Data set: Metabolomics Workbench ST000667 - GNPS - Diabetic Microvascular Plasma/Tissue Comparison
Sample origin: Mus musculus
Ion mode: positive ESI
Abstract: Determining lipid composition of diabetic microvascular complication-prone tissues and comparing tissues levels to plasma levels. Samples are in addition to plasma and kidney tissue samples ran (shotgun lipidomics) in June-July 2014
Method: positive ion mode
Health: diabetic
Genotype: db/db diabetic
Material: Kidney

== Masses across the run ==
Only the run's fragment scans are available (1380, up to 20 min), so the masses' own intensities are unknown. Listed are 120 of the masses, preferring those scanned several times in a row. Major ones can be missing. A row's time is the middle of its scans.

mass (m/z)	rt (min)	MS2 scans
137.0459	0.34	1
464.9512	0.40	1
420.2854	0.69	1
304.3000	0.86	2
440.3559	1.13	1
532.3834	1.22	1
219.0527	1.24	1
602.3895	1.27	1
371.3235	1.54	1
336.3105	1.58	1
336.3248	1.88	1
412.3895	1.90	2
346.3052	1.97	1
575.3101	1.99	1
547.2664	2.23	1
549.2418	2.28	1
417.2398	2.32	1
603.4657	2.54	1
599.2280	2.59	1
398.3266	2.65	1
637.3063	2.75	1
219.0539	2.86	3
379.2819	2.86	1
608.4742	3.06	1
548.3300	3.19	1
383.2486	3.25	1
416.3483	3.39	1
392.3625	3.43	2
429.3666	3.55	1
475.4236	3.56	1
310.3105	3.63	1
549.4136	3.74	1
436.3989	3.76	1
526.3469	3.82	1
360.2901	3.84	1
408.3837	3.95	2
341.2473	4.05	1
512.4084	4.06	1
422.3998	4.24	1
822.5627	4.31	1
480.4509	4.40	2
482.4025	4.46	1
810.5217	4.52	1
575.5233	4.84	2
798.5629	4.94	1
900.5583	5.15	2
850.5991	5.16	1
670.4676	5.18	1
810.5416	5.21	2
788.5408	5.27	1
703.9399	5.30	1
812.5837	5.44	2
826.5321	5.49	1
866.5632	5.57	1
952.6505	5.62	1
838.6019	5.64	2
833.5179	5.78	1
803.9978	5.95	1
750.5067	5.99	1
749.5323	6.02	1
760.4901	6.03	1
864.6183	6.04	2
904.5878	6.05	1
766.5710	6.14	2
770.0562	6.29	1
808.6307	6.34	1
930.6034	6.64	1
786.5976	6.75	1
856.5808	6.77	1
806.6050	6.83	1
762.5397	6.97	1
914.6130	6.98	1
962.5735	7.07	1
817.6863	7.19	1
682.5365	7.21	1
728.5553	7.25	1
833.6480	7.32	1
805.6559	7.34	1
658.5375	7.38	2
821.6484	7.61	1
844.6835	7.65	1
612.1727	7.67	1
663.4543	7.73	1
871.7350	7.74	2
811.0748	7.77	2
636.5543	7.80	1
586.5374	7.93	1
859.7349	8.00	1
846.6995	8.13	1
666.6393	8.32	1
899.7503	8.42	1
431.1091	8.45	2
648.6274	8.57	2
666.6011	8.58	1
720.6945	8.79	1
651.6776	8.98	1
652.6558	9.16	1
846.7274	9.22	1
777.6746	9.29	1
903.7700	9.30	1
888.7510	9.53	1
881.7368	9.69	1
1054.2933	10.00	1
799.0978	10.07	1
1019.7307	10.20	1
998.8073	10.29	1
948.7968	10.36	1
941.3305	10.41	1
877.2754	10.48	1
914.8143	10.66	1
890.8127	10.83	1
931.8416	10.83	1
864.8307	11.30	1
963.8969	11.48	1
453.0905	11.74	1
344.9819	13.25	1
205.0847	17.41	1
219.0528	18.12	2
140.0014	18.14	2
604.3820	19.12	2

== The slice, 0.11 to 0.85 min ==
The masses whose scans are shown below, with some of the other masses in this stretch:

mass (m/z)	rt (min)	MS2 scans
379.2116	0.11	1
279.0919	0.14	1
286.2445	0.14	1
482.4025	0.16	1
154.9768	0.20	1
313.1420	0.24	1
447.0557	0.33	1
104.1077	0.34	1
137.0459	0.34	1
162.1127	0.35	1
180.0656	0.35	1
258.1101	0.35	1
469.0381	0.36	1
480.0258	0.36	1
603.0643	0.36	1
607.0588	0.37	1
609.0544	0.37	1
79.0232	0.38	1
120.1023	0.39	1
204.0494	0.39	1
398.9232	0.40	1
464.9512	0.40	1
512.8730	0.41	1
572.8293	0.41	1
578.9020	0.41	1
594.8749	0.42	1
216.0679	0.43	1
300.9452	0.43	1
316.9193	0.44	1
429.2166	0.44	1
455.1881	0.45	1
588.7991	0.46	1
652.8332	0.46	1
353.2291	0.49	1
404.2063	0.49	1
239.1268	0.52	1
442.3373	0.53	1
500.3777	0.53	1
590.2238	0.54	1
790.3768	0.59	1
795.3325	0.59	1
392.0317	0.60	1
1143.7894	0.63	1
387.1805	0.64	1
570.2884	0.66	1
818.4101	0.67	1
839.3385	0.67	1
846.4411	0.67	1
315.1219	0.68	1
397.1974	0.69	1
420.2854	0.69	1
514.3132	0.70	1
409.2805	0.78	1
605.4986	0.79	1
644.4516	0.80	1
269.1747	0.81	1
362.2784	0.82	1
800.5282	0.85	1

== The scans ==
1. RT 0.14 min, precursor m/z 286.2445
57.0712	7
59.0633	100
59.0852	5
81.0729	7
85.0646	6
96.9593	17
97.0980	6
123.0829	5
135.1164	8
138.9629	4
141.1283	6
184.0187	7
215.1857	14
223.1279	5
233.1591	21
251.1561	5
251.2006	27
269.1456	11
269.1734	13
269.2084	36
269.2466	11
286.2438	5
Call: By mass alone: 59.0852 C4H11+, 57.0712 C4H9+.

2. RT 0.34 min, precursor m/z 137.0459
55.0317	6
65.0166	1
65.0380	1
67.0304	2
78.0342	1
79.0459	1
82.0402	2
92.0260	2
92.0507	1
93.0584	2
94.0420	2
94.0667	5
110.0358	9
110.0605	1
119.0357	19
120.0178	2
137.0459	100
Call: Likely formula C5H4N4O ([M+H]+, ion C5H5N4O+). A better scan would help confirm this.
Peak formulas, by exact mass:
- 67.0304 C3H3N2+ (loss of C2H2N2O)
- 82.0402 C3H4N3+ (loss of C2HNO)
- 110.0358 C4H4N3O+ (loss of HCN)
- 119.0357 C5H3N4+ (loss of H2O)
- 137.0459 C5H5N4O+ precursor
Chance of each structure for C5H4N4O [M+H]+:
- Hypoxanthine, Oc1ncnc2nc[nH]c12: 0.19
- Allopurinol, Oc1ncnc2n[nH]cc12: 0.09
- 2-Hydroxypurine, O=c1ncc2[nH]cnc2[nH]1: 0.03
- other: 0.69

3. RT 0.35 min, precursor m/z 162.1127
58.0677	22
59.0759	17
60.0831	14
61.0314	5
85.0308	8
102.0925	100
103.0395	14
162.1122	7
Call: The ion is C7H16NO3+.
Peak formulas, by exact mass:
- 102.0925 C5H12NO+ (loss of C2H4O2)
- 103.0395 C4H7O3+ (loss of C3H9N)
- 162.1122 C7H16NO3+ precursor

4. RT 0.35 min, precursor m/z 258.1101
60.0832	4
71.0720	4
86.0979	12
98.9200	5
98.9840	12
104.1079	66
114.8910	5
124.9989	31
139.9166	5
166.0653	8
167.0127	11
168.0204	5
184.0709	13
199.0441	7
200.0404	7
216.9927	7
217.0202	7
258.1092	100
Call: The ion is C8H21NO6P+. A better scan would help confirm this.
Peak formulas, by exact mass:
- 86.0979 C5H12N+
- 98.9840 H4O4P+
- 104.1079 C5H14NO+
- 258.1092 C8H21NO6P+ precursor

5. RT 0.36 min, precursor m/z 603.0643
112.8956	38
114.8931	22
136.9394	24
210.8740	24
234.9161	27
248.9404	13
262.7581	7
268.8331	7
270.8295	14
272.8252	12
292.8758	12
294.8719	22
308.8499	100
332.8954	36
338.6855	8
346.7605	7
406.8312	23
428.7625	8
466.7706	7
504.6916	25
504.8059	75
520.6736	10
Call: Reads as inorganic or metal-containing ion.

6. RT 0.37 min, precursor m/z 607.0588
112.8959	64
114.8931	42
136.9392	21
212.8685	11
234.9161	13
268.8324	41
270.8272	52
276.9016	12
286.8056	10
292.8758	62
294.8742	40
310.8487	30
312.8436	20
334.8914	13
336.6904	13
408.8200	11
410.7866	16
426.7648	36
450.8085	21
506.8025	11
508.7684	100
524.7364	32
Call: Reads as inorganic or metal-containing ion.

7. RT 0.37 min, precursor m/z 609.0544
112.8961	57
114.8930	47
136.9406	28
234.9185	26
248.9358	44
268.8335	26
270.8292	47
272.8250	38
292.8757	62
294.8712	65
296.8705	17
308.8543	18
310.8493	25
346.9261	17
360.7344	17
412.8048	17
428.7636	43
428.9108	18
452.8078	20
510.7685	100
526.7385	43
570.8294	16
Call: Reads as inorganic or metal-containing ion.

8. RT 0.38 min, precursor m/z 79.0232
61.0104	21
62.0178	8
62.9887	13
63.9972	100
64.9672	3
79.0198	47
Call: Tentatively Dimethyl sulfoxide, C[S+](C)[O-] or a related isomer (C2H6OS, [M+H]+).
Peak formulas, by exact mass:
- 61.0104 C2H5S+ (loss of H2O)
Chance of each structure for C2H6OS [M+H]+:
- Dimethyl sulfoxide, C[S+](C)[O-]: 0.18
- 2-Mercaptoethanol, OCCS: 0.04
- other: 0.78

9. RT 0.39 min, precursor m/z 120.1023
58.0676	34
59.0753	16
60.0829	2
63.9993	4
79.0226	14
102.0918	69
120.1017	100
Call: Tentative composition C5H14NO2+. The call may need more than this one scan.
Peak formulas, by exact mass:
- 102.0918 C5H12NO+ (loss of H2O)
- 120.1017 C5H14NO2+ precursor
Chance of each structure for C5H13NO2 [M+H]+:
- 1-hydroxy-2-(trimethylazaniumyl)ethanolate, C[N+](C)(C)CC([O-])O: 0.29
- other: 0.71

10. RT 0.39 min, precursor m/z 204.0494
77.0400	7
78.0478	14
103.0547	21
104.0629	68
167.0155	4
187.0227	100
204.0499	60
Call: [M+H]+ of 4-(2-Aminoethyl)benzenesulfonyl fluoride (C8H10FNO2S); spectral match. NCCc1ccc(S(=O)(=O)F)cc1. (Benzenoids / Benzene and substituted derivatives).
Peak formulas, by exact mass:
- 187.0227 C8H8FO2S+ (loss of NH3)
- 204.0499 C8H11FNO2S+ precursor

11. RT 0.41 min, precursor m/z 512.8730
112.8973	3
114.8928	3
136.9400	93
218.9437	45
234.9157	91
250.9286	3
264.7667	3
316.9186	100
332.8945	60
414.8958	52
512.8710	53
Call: Reads as inorganic or metal-containing ion.

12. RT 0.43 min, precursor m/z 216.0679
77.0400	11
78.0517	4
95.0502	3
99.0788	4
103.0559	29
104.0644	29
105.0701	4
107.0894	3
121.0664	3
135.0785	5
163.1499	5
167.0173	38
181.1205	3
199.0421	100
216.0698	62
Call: The ion is C9H14NO3S+. Class: Benzene and substituted derivatives.
Peak formulas, by exact mass:
- 77.0400 C6H5+
- 167.0173 C8H7O2S+
- 199.0421 C9H11O3S+ (loss of NH3)
- 216.0698 C9H14NO3S+ precursor

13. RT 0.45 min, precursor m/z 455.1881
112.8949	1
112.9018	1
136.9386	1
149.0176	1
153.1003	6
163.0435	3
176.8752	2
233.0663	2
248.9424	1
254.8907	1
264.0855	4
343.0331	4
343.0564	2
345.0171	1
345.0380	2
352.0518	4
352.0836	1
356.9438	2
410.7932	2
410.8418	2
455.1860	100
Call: The ion is C20H32NaO10+. Another ion of the same compound would help confirm this.

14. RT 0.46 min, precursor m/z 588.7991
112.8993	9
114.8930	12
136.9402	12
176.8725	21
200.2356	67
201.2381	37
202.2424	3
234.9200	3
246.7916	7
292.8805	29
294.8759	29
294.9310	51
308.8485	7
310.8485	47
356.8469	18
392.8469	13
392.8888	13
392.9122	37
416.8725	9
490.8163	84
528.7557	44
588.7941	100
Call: Reads as inorganic or metal-containing ion. A better scan would help confirm this.

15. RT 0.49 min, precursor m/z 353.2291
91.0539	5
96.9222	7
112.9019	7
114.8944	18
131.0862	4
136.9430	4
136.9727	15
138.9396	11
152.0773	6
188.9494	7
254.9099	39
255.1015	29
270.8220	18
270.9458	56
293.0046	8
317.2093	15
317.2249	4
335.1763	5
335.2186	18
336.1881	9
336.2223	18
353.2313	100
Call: Neutral losses: 2 H2O to 317.2093. By mass alone: 131.0862 C10H11+.

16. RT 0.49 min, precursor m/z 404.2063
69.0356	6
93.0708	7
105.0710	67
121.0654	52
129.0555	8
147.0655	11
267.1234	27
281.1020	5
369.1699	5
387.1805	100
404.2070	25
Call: Likely formula C22H26O6 ([M+NH4]+, ion C22H30NO6+).
Peak formulas, by exact mass:
- 93.0708 C7H9+
- 105.0710 C8H9+
- 121.0654 C8H9O+
- 129.0555 C6H9O3+
- 147.0655 C6H11O4+
- 267.1234 C14H19O5+
- 281.1020 C14H17O6+
- 369.1699 C22H25O5+ (loss of H2O + NH3)
- 387.1805 C22H27O6+ (loss of NH3)
- 404.2070 C22H30NO6+ precursor
Chance of each structure for C22H26O6 [M+NH4]+:
- Cc1ccc(C2OC3COC(c4ccc(C)cc4)OC3C(C(O)CO)O2)cc1: 0.47
- Cc1cccc(C2OC3COC(c4cccc(C)c4)OC3C(C(O)CO)O2)c1: 0.06
- Cc1ccccc1C1OC2COC(c3ccccc3C)OC2C(C(O)CO)O1: 0.05
- Cc1ccc(C2OCC(C3OC(c4ccc(C)cc4)OC3C(O)CO)O2)cc1: 0.04
- other: 0.38

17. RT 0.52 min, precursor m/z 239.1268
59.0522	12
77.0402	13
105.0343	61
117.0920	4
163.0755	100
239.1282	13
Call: Likely formula C13H18O4 ([M+H]+, ion C13H19O4+). Class: Benzene and substituted derivatives.
Peak formulas, by exact mass:
- 105.0343 C7H5O+
- 163.0755 C10H11O2+ (loss of C3H8O2)
- 239.1282 C13H19O4+ precursor

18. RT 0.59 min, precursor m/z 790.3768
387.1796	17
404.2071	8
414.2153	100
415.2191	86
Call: The ion is C44H56NO12+. Another ion of the same compound would help confirm this.
Peak formulas, by exact mass:
- 387.1796 C22H27O6+
- 404.2071 C22H30NO6+
- 414.2153 C20H32NO8+
- 415.2191 C17H35O11+

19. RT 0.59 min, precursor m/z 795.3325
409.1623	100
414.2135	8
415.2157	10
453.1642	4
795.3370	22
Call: The ion is C44H52NaO12+.

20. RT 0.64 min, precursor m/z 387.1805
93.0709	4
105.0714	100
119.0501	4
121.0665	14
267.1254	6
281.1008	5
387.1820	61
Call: Likely formula C22H26O6 ([M+H]+, ion C22H27O6+).
Peak formulas, by exact mass:
- 105.0714 C8H9+
- 267.1254 C14H19O5+
- 281.1008 C14H17O6+
- 387.1820 C22H27O6+ precursor
Chance of each structure for C22H26O6 [M+H]+:
- Cc1ccc(C2OC3COC(c4ccc(C)cc4)OC3C(C(O)CO)O2)cc1: 0.51
- Cc1ccc(C2OCC(C3OC(c4ccc(C)cc4)OC3C(O)CO)O2)cc1: 0.05
- Cc1ccc(C2OCC(C(O)C(O)C3COC(c4ccc(C)cc4)O3)O2)cc1: 0.04
- other: 0.40

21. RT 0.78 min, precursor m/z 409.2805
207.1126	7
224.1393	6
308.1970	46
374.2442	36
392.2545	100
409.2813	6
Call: Tentative composition C21H37N4O4+.
Peak formulas, by exact mass:
- 207.1126 C11H15N2O2+
- 224.1393 C11H18N3O2+
- 308.1970 C16H26N3O3+
- 374.2442 C21H32N3O3+ (loss of H2O + NH3)
- 392.2545 C21H34N3O4+ (loss of NH3)
- 409.2813 C21H37N4O4+ precursor

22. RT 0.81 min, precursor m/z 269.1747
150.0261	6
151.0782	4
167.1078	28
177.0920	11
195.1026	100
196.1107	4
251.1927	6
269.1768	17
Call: Tentative composition C15H25O4+.
Peak formulas, by exact mass:
- 167.1078 C10H15O2+
- 195.1026 C11H15O3+ (loss of C4H10O)
- 269.1768 C15H25O4+ precursor

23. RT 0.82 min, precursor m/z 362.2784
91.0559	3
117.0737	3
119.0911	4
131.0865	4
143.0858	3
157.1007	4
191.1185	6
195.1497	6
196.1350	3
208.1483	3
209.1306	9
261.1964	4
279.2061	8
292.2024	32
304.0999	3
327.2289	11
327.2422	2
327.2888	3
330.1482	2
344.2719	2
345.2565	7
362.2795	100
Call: Tentative composition C21H36N3O2+.
Peak formulas, by exact mass:
- 131.0865 C10H11+
- 143.0858 C11H11+
- 157.1007 C12H13+
- 191.1185 C11H15N2O+
- 195.1497 C11H19N2O+
- 196.1350 C11H18NO2+
- 209.1306 C11H17N2O2+
- 261.1964 C16H25N2O+
- 279.2061 C16H27N2O2+ (loss of C5H9N)
- 292.2024 C16H26N3O2+ (loss of C5H10)
- 327.2422 C21H31N2O+ (loss of H2O + NH3)
- 344.2719 C21H34N3O+ (loss of H2O)
- 345.2565 C21H33N2O2+ (loss of NH3)
- 362.2795 C21H36N3O2+ precursor

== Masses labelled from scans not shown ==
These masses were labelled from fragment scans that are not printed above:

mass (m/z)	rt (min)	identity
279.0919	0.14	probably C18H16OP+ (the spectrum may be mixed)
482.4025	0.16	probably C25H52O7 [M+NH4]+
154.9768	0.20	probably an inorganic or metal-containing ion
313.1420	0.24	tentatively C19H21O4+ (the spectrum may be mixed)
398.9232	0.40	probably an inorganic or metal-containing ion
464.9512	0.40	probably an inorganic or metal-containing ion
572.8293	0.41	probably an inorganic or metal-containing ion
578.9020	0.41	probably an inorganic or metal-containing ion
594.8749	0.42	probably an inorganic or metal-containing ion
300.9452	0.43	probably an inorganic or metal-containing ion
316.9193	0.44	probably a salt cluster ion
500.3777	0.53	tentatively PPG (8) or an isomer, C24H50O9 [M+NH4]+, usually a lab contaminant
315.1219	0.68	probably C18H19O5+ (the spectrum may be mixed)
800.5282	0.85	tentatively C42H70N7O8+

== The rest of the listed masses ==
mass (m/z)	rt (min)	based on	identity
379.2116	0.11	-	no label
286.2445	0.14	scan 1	no label
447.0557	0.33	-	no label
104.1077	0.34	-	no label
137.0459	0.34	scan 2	probably C5H4N4O [M+H]+
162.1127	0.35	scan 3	C7H16NO3+
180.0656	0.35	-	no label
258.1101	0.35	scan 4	probably C8H21NO6P+
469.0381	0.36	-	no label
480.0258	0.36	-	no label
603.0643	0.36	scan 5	probably an inorganic or metal-containing ion
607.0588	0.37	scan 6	probably an inorganic or metal-containing ion
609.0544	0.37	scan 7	probably an inorganic or metal-containing ion
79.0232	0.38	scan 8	tentatively Dimethyl sulfoxide or an isomer, C2H6OS [M+H]+, usually a lab contaminant
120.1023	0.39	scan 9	tentatively C5H14NO2+
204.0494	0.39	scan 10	putatively 4-(2-Aminoethyl)benzenesulfonyl fluoride, C8H10FNO2S [M+H]+, usually a lab contaminant
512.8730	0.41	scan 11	probably an inorganic or metal-containing ion
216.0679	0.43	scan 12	C9H14NO3S+
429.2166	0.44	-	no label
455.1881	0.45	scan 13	probably C20H32NaO10+
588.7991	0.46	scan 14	probably an inorganic or metal-containing ion
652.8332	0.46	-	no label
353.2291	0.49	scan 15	no label
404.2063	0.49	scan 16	probably C22H26O6 [M+NH4]+
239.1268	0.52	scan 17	probably C13H18O4 [M+H]+
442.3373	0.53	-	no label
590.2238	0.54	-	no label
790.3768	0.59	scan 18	probably C44H56NO12+
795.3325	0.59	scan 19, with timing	probably [2M+Na]+ of the molecule that gives 387.1805 (C22H26O6)
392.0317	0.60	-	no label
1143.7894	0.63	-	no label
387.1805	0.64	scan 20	probably C22H26O6 [M+H]+
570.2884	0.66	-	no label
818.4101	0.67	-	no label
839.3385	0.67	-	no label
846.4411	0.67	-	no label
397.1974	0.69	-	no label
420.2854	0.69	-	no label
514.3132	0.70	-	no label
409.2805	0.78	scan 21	tentatively C21H37N4O4+
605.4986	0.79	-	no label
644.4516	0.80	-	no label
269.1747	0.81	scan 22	tentatively C15H25O4+
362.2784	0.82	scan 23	tentatively C21H36N3O2+

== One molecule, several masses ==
- At 0.64 min, 2 masses probably come from one molecule, C22H26O6: 387.1805 [M+H]+ and 795.3325 [2M+Na]+.